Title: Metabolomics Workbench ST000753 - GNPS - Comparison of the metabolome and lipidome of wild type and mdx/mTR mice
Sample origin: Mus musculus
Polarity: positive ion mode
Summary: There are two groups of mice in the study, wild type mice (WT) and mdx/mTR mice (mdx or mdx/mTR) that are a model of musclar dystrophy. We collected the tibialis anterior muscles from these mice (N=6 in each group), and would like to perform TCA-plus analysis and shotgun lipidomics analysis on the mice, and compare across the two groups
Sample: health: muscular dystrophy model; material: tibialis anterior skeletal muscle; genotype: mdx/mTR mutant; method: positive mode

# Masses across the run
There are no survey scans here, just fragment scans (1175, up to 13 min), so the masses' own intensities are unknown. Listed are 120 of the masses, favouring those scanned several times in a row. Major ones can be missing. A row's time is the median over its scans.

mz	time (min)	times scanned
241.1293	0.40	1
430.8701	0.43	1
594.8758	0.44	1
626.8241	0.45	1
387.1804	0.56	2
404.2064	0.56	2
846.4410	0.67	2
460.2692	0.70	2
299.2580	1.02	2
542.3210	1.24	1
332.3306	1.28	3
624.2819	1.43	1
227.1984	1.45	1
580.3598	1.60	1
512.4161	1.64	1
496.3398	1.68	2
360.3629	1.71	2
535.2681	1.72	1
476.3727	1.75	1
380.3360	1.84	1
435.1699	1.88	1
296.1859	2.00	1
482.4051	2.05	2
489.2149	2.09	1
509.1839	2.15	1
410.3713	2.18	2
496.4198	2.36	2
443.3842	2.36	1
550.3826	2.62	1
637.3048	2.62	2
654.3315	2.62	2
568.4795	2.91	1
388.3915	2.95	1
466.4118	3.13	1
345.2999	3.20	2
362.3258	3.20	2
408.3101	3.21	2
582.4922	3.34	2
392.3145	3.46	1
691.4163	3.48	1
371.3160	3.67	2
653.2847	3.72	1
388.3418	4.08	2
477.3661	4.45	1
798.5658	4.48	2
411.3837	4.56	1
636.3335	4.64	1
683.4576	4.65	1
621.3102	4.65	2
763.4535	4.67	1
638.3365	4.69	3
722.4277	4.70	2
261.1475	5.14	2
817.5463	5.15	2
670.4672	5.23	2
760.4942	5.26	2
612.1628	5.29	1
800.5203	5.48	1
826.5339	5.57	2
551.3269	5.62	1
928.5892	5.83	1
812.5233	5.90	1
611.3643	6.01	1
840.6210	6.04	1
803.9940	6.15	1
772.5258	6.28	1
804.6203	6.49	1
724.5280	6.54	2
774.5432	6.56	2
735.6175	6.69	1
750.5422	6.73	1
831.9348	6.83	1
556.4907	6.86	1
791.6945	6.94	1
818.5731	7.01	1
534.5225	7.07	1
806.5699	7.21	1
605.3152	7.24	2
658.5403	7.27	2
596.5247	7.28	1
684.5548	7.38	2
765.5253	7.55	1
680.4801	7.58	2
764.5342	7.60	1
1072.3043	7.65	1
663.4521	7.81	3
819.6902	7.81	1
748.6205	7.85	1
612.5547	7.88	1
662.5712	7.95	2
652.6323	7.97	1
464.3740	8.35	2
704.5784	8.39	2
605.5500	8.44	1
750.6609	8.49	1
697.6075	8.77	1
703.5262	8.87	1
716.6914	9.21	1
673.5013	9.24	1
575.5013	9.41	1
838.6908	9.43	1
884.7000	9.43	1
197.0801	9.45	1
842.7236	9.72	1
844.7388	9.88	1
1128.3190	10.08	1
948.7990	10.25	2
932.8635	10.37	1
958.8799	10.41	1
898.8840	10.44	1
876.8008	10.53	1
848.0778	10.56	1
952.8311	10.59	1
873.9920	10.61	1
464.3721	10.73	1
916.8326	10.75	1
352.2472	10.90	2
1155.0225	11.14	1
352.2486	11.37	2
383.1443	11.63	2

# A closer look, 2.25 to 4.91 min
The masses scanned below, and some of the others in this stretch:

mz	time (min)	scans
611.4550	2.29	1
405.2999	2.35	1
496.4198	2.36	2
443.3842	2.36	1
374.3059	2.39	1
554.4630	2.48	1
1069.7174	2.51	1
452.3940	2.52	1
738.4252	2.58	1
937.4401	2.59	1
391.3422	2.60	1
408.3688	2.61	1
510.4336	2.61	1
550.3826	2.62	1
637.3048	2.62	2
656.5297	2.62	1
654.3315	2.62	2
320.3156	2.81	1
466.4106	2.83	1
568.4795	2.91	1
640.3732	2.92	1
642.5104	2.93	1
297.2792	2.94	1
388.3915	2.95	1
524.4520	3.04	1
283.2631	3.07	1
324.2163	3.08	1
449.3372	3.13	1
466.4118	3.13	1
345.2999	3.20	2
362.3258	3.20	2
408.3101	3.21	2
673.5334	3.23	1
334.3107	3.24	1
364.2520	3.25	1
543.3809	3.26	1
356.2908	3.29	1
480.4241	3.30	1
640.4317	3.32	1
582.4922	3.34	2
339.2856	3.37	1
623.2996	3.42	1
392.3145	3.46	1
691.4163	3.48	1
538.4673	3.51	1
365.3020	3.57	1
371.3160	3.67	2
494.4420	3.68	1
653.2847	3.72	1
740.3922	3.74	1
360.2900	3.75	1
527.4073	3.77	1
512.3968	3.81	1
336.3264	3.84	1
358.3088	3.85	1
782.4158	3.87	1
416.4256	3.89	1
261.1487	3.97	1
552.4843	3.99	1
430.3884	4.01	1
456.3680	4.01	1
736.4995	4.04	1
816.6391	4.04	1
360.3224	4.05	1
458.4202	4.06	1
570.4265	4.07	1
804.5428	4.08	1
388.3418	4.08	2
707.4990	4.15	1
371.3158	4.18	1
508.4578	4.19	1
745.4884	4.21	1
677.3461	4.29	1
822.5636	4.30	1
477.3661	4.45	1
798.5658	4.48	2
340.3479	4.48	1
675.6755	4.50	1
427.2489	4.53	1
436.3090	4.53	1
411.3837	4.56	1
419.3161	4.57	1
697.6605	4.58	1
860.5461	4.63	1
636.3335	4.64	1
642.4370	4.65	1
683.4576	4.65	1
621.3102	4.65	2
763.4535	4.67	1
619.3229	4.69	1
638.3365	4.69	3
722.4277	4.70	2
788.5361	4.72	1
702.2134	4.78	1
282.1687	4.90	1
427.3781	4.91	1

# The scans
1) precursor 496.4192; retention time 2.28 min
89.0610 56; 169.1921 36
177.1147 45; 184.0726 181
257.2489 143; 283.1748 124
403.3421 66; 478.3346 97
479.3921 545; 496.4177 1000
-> Precursor loses NH3 to 479.3921. No formula scored well. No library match.

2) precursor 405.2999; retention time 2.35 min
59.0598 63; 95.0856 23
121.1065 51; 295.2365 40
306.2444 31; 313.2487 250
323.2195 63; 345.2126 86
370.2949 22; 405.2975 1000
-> Ion formula probably C25H41O4+.

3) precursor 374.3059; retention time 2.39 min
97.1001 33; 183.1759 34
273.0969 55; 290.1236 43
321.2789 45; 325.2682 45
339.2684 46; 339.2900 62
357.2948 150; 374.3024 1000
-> Ion formula probably C24H40NO2+.

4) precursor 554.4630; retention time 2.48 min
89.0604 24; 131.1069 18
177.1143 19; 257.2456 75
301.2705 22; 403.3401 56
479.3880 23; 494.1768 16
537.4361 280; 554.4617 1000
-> Ion formula probably C29H64NO8+. The call may need more than this one scan. (p = 0.76).
Peak formulas, by exact mass:
- 554.4617 precursor
- 537.4361 C29H61O8+
- 131.1069 C7H15O2+
Ranked candidates for C29H60O8 [M+NH4]+:
- CCCCCCCCCCOCC(C)OCC(C)OCC(C)OCC(C)OCC(C)OCCOCCO (in silico): 0.16
- none of these: 0.84

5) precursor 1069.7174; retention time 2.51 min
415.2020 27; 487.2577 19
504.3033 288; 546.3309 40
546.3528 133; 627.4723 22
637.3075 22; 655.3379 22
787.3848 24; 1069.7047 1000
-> A weak lead: LPC 18:0, C26H54NO7P, [2M+Na]+. This ion alone may not settle the call. (p = 0.58).
Peak formulas, by exact mass:
- 1069.7047 precursor
- 787.3848 C32H66N2NaO14P2+

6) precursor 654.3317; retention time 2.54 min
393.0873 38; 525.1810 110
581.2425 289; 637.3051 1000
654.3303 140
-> Tentatively CC(C)(C)c1ccc(OP2(=O)OCC3(CO2)COP(=O)(Oc2ccc(C(C)(C)C)cc2C(C)(C)C)OC3)c(C(C)(C)C)c1 (C33H50O8P2, [M+NH4]+). (p = 0.63).
Peak formulas, by exact mass:
- 654.3303 precursor
- 637.3051 C33H51O8P2+
- 581.2425 C29H43O8P2+
- 525.1810 C25H35O8P2+
Ranked candidates for C33H50O8P2 [M+NH4]+:
- CC(C)(C)c1ccc(OP2(=O)OCC3(CO2)COP(=O)(Oc2ccc(C(C)(C)C)cc2C(C)(C)C)OC3)c(C(C)(C)C)c1: 0.63
- none of these: 0.37

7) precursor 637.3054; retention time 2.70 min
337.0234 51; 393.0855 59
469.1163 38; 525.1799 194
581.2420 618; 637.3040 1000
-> Appears at about the same time as scan 6, and together they fit one molecule, C33H50O8P2, as [M+NH4]+ there and [M+H]+ here. The ion is then C33H51O8P2+.
Peak formulas, by exact mass:
- 637.3040 precursor
- 581.2420 C29H43O8P2+
- 525.1799 C25H35O8P2+
- 469.1163 C21H27O8P2+
- 393.0855 C15H23O8P2+
- 337.0234 C11H15O8P2+

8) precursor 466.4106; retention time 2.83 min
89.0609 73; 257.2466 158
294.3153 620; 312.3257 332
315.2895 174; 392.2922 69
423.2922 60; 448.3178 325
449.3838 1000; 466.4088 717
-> Tentatively CCCCCCCCCCCCCCCOCCOCCOCCOCCOCCO or a related isomer (C25H52O6, [M+NH4]+).

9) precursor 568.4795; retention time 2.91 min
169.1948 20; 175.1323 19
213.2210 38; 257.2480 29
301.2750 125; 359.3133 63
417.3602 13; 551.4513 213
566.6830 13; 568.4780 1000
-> Precursor loses NH3 to 551.4513. Low-mass fragments fit 169.1948 C12H25+. No formula scored well. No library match.

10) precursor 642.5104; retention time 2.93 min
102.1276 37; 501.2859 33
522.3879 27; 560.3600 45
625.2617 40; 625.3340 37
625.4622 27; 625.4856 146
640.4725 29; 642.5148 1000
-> Precursor loses NH3 to 625.4856. Low-mass fragments fit 102.1276 C6H16N+. No formula scored well. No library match.

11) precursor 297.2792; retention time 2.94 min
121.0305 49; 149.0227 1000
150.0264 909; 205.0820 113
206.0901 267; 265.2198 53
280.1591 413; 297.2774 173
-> Ion formula probably C19H37O2+. The call may need more than this one scan. Much of the strong signal is not assigned to this ion.

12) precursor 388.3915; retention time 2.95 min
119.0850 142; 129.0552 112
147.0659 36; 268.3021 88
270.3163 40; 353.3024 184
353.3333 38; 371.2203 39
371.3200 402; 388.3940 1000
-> Low-mass fragments fit 129.0552 C6H9O3+, 119.0850 C9H11+. No formula scored well. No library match.

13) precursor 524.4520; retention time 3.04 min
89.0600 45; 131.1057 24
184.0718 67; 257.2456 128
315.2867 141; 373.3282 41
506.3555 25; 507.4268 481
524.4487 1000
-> Ion formula probably C28H62NO7+. The call may need more than this one scan. (p = 0.67).
Peak formulas, by exact mass:
- 524.4487 precursor
- 507.4268 C28H59O7+
- 131.1057 C7H15O2+
Ranked candidates for C28H58O7 [M+NH4]+:
- CCCCCCCCCCCCCOCC(C)OCC(C)OCC(C)OCCOCCOCCO: 0.24
- none of these: 0.76

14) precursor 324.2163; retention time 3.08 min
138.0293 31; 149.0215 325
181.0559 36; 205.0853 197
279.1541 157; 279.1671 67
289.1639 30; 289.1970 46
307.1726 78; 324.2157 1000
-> Ion formula probably C18H30NO4+. This scan alone may not settle the call.

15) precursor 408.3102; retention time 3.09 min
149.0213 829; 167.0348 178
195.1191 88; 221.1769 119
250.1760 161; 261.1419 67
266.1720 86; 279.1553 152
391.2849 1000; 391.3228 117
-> C24H42NO4+; most likely C24H38O4 as [M+NH4]+. No structure assigned.

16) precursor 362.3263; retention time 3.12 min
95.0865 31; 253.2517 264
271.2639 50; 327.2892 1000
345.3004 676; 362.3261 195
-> Probably MG 17:0, C20H40O4, as [M+NH4]+. (p = 0.83).
Peak formulas, by exact mass:
- 362.3261 precursor
- 345.3004 C20H41O4+
- 327.2892 C20H39O3+
- 271.2639 C17H35O2+
- 253.2517 C17H33O+

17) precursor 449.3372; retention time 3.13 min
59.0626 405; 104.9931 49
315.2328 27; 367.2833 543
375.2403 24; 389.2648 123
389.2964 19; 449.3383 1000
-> The ion is C26H45N2O4+. This ion alone may not settle the call. (p = 0.94).
Peak formulas, by exact mass:
- 449.3383 precursor
- 367.2833 C22H39O4+
- 315.2328 C21H31O2+

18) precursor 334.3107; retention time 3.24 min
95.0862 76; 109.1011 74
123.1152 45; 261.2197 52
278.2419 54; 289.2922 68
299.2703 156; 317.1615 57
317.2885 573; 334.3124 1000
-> Low-mass fragments fit 109.1011 C8H13+, 95.0862 C7H11+. No formula scored well. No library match.

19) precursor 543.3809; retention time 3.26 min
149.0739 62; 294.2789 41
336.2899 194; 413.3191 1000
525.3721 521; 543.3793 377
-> C29H55N2O5S+; most likely C29H54N2O5S as [M+H]+. No structure assigned. (p = 0.95).
Peak formulas, by exact mass:
- 543.3793 precursor
- 525.3721 C29H53N2O4S+
- 413.3191 C23H45N2O2S+
- 336.2899 C21H38NO2+
- 294.2789 C19H36NO+
- 149.0739 C5H13N2OS+
Ranked candidates for C29H54N2O5S [M+H]+:
- CCCCCCCCC=CCCCCCCCC(=O)SCCNC(=O)CCNC(=O)C(O)C(C)(C)CO (in silico): 0.17
- none of these: 0.83

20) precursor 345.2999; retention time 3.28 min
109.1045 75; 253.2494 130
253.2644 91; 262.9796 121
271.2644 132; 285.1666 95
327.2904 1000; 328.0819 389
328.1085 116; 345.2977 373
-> Comes out with scan 16, and together they fit one molecule, C20H40O4, as [M+NH4]+ there and [M+H]+ here. A weak lead: MG 17:0, C20H40O4, [M+H]+. This scan alone may not settle the call. (p = 0.58).
Peak formulas, by exact mass:
- 345.2977 precursor
- 327.2904 C20H39O3+
- 271.2644 C17H35O2+

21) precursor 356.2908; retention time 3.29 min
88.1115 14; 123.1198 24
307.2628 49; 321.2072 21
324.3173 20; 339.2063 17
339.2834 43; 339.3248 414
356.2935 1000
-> Ion formula probably C22H39NNaO+. This ion alone may not settle the call.

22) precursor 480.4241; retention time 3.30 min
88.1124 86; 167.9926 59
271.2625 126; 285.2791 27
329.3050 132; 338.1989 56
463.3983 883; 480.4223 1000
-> Precursor loses NH3 to 463.3983. Low-mass fragments fit 88.1124 C5H14N+. Tentative formulas, best first: C30H58NOS+ 0.08. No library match.

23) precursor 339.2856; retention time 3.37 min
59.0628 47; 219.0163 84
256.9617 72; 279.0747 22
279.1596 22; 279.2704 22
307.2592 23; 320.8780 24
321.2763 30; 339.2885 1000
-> Precursor loses CH4O to 307.2592. No formula scored well. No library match.

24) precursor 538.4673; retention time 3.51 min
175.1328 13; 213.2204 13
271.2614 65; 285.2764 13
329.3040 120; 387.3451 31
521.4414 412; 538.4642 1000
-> Ion formula probably C29H64NO7+. The call may need more than this one scan. (p = 0.56).
Peak formulas, by exact mass:
- 538.4642 precursor
- 521.4414 C29H61O7+
- 271.2614 C17H35O2+
Ranked candidates for C29H60O7 [M+NH4]+:
- CCCCCCCCCCCCCCOCC(C)OCC(C)OCC(C)OCCOCCOCCO: 0.22
- none of these: 0.78

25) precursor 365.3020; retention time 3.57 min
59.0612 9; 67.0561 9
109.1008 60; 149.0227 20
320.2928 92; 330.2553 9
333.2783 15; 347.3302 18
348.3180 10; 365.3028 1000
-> Ion formula probably C21H42NaO3+. This ion alone may not settle the call.

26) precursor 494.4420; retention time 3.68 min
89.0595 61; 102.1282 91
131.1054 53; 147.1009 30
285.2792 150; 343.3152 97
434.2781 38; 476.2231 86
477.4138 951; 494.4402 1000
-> Precursor loses NH3 to 477.4138. Low-mass fragments fit 102.1282 C6H16N+, 89.0595 C4H9O2+. No formula scored well. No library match.

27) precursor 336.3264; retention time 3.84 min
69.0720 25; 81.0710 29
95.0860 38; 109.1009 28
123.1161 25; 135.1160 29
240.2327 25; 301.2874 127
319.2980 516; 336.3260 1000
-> The ion is C22H42NO+. (p = 0.99).
Peak formulas, by exact mass:
- 336.3260 precursor
- 319.2980 C22H39O+
- 301.2874 C22H37+
- 240.2327 C15H30NO+
- 135.1160 C10H15+
- 123.1161 C9H15+
- 109.1009 C8H13+
- 95.0860 C7H11+

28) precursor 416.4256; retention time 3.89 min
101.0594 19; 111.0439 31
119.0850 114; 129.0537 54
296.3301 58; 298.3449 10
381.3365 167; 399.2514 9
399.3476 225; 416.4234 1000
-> Ion formula probably C29H54N+.

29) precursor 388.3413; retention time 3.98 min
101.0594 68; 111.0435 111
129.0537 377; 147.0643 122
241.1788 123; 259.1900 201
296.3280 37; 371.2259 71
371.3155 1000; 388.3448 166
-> The ion is C22H46NO4+. (p = 1.00). Likely class: Fatty Acyls.
Peak formulas, by exact mass:
- 388.3448 precursor
- 371.3155 C22H43O4+
- 259.1900 C14H27O4+
- 147.0643 C6H11O4+
- 129.0537 C6H9O3+
- 111.0435 C6H7O2+
- 101.0594 C5H9O2+

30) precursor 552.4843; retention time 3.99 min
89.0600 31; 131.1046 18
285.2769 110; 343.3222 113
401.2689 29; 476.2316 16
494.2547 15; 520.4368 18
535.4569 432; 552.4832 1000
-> Precursor loses NH3 to 535.4569. Low-mass fragments fit 89.0600 C4H9O2+. No formula scored well. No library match.

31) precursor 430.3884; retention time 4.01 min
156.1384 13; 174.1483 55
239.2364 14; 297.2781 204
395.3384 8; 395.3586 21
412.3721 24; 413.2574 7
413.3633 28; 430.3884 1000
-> C25H52NO4+; most likely C25H51NO4 as [M+H]+. No structure assigned. (p = 0.94).
Peak formulas, by exact mass:
- 430.3884 precursor
- 413.3633 C25H49O4+
- 297.2781 C19H37O2+
- 239.2364 C16H31O+
- 174.1483 C9H20NO2+
- 156.1384 C9H18NO+
Ranked candidates for C25H51NO4 [M+H]+:
- CCCCCCCCCCCCCCCC(=O)OC(C)CN(CC(C)O)CC(C)O (in silico): 0.17
- none of these: 0.83

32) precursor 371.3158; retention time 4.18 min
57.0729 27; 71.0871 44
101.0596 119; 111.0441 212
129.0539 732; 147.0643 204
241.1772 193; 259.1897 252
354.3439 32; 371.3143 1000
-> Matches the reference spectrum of Di(2-ethylhexyl) adipate. Formula C22H42O4, ion [M+H]+, structure CCCCC(CC)COC(=O)CCCCC(=O)OCC(CC)CCCC.
Peak formulas, by exact mass:
- 371.3143 precursor
- 259.1897 C14H27O4+ from *OC(=O)CCCCC(=O)OCC(CC)CCCC
- 147.0643 C6H11O4+
- 129.0539 C6H9O3+
- 111.0441 C6H7O2+
- 101.0596 C5H9O2+

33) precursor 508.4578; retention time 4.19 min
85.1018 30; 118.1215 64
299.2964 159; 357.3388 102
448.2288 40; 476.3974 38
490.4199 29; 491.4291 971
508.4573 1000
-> Precursor loses NH3 to 491.4291. No formula scored well. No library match.

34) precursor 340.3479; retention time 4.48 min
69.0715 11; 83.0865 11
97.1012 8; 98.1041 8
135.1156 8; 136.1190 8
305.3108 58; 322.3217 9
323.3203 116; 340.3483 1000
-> Ion formula probably C22H44NO+. The selected precursor is its M+2 isotope peak.

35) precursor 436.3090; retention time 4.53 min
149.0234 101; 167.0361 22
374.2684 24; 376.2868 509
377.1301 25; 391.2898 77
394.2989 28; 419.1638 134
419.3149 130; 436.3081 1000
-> Precursor loses C2H4O2 to 376.2868. Tentative formulas, best first: C22H46NO5S+ 0.40. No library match.

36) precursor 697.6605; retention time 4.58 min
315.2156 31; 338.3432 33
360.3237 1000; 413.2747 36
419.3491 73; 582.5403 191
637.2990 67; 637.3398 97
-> Probably FA 22:1 amide, C22H43NO, as [2M+Na]+. This ion alone may not settle the call. (p = 0.85)

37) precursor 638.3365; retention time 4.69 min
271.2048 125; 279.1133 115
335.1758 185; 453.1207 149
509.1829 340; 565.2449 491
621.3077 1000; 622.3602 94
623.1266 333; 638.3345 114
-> Ion formula probably C33H54NO7P2+. (p = 0.59).
Peak formulas, by exact mass:
- 638.3345 precursor
- 621.3077 C33H51O7P2+
- 565.2449 C29H43O7P2+
- 509.1829 C25H35O7P2+
- 453.1207 C21H27O7P2+
- 271.2048 C19H27O+
Ranked candidates for C33H50O7P2 [M+NH4]+:
- CC(C)(C)c1ccc(OP2OCC3(CO2)COP(=O)(Oc2ccc(C(C)(C)C)cc2C(C)(C)C)OC3)c(C(C)(C)C)c1: 0.39
- none of these: 0.61

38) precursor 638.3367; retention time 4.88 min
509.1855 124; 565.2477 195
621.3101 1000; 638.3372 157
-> Ion formula probably C33H54NO7P2+. (p = 0.59).
Peak formulas, by exact mass:
- 638.3372 precursor
- 621.3101 C33H51O7P2+
- 565.2477 C29H43O7P2+
- 509.1855 C25H35O7P2+
Ranked candidates for C33H50O7P2 [M+NH4]+:
- CC(C)(C)c1ccc(OP2OCC3(CO2)COP(=O)(Oc2ccc(C(C)(C)C)cc2C(C)(C)C)OC3)c(C(C)(C)C)c1: 0.39
- none of these: 0.61

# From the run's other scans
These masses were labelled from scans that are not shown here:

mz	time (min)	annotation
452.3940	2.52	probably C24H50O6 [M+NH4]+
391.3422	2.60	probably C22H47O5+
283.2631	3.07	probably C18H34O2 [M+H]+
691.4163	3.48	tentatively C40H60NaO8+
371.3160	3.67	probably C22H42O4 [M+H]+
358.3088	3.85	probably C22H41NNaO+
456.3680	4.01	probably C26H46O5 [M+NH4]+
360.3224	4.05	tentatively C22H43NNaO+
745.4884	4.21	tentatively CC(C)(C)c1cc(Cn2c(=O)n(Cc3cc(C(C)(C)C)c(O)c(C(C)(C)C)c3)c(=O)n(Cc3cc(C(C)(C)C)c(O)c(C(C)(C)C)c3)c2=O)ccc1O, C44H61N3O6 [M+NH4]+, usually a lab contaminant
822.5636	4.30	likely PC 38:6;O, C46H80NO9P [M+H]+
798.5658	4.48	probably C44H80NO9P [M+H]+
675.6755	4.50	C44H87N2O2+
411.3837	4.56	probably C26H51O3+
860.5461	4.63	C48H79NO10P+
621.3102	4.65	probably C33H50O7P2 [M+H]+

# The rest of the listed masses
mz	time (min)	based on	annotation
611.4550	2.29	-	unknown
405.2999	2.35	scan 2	tentatively C25H41O4+
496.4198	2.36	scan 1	unknown
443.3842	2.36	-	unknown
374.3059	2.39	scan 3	tentatively C24H40NO2+
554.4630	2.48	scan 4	tentatively C29H64NO8+
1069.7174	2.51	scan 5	tentatively LPC 18:0, C26H54NO7P [2M+Na]+
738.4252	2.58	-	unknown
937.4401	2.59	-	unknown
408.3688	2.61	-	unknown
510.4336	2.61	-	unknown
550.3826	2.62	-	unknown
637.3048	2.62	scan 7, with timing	probably [M+H]+ of the molecule that gives 654.3315 (C33H50O8P2), usually a lab contaminant
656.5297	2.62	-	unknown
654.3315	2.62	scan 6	tentatively CC(C)(C)c1ccc(OP2(=O)OCC3(CO2)COP(=O)(Oc2ccc(C(C)(C)C)cc2C(C)(C)C)OC3)c(C(C)(C)C)c1, C33H50O8P2 [M+NH4]+, usually a lab contaminant
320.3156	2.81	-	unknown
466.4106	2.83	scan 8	tentatively CCCCCCCCCCCCCCCOCCOCCOCCOCCOCCO or an isomer, C25H52O6 [M+NH4]+, usually a lab contaminant
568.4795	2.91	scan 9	unknown
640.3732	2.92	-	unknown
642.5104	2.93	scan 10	unknown
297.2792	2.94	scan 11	tentatively C19H37O2+ (the spectrum may be mixed)
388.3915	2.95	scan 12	unknown
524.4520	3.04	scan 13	tentatively C28H62NO7+
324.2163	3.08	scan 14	tentatively C18H30NO4+
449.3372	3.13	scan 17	probably C26H45N2O4+
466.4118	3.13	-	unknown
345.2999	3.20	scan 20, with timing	probably [M+H]+ of the molecule that gives 362.3258 (likely MG 17:0)
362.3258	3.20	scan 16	likely MG 17:0, C20H40O4 [M+NH4]+
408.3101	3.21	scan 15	probably C24H38O4 [M+NH4]+
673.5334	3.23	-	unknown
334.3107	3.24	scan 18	unknown
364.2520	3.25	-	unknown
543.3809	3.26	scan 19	probably C29H54N2O5S [M+H]+
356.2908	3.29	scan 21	tentatively C22H39NNaO+
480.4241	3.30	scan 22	unknown
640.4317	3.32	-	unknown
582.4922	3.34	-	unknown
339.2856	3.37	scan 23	unknown
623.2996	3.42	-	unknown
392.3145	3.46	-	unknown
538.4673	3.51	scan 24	tentatively C29H64NO7+
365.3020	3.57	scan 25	tentatively C21H42NaO3+
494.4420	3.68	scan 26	unknown
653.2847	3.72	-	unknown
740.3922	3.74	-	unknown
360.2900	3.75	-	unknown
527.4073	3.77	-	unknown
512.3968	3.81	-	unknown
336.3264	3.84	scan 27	C22H42NO+
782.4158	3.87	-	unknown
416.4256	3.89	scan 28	tentatively C29H54N+
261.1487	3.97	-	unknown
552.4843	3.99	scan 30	unknown
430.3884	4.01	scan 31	probably C25H51NO4 [M+H]+
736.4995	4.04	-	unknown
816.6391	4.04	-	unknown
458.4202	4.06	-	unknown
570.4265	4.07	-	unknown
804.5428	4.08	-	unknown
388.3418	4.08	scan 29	C22H46NO4+
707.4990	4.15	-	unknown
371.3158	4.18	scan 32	putatively Di(2-ethylhexyl) adipate, C22H42O4 [M+H]+, usually a lab contaminant
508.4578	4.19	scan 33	unknown
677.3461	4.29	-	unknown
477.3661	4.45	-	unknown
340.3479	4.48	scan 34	perhaps an isotope peak of C22H44NO+
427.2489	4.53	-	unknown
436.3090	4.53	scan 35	unknown
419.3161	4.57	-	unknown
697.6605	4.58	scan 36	likely FA 22:1 amide, C22H43NO [2M+Na]+, usually a lab contaminant
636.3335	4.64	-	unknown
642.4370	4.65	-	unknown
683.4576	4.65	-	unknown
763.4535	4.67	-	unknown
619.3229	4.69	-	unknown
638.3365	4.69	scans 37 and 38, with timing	probably [M+NH4]+ of the molecule that gives 621.3102 (C33H50O7P2)
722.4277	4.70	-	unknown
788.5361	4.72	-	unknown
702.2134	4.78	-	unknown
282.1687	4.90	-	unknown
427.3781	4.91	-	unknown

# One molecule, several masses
- At 2.62 min, 2 masses probably come from one molecule, tentatively CC(C)(C)c1ccc(OP2(=O)OCC3(CO2)COP(=O)(Oc2ccc(C(C)(C)C)cc2C(C)(C)C)OC3)c(C(C)(C)C)c1 (C33H50O8P2), usually a lab contaminant: 654.3315 [M+NH4]+ and 637.3048 [M+H]+.
- At 3.20 min, 2 masses probably come from one molecule, likely MG 17:0 (C20H40O4): 362.3258 [M+NH4]+ and 345.2999 [M+H]+.
- At 4.65 min, 2 masses probably come from one molecule, C33H50O7P2: 621.3102 [M+H]+ and 638.3365 [M+NH4]+.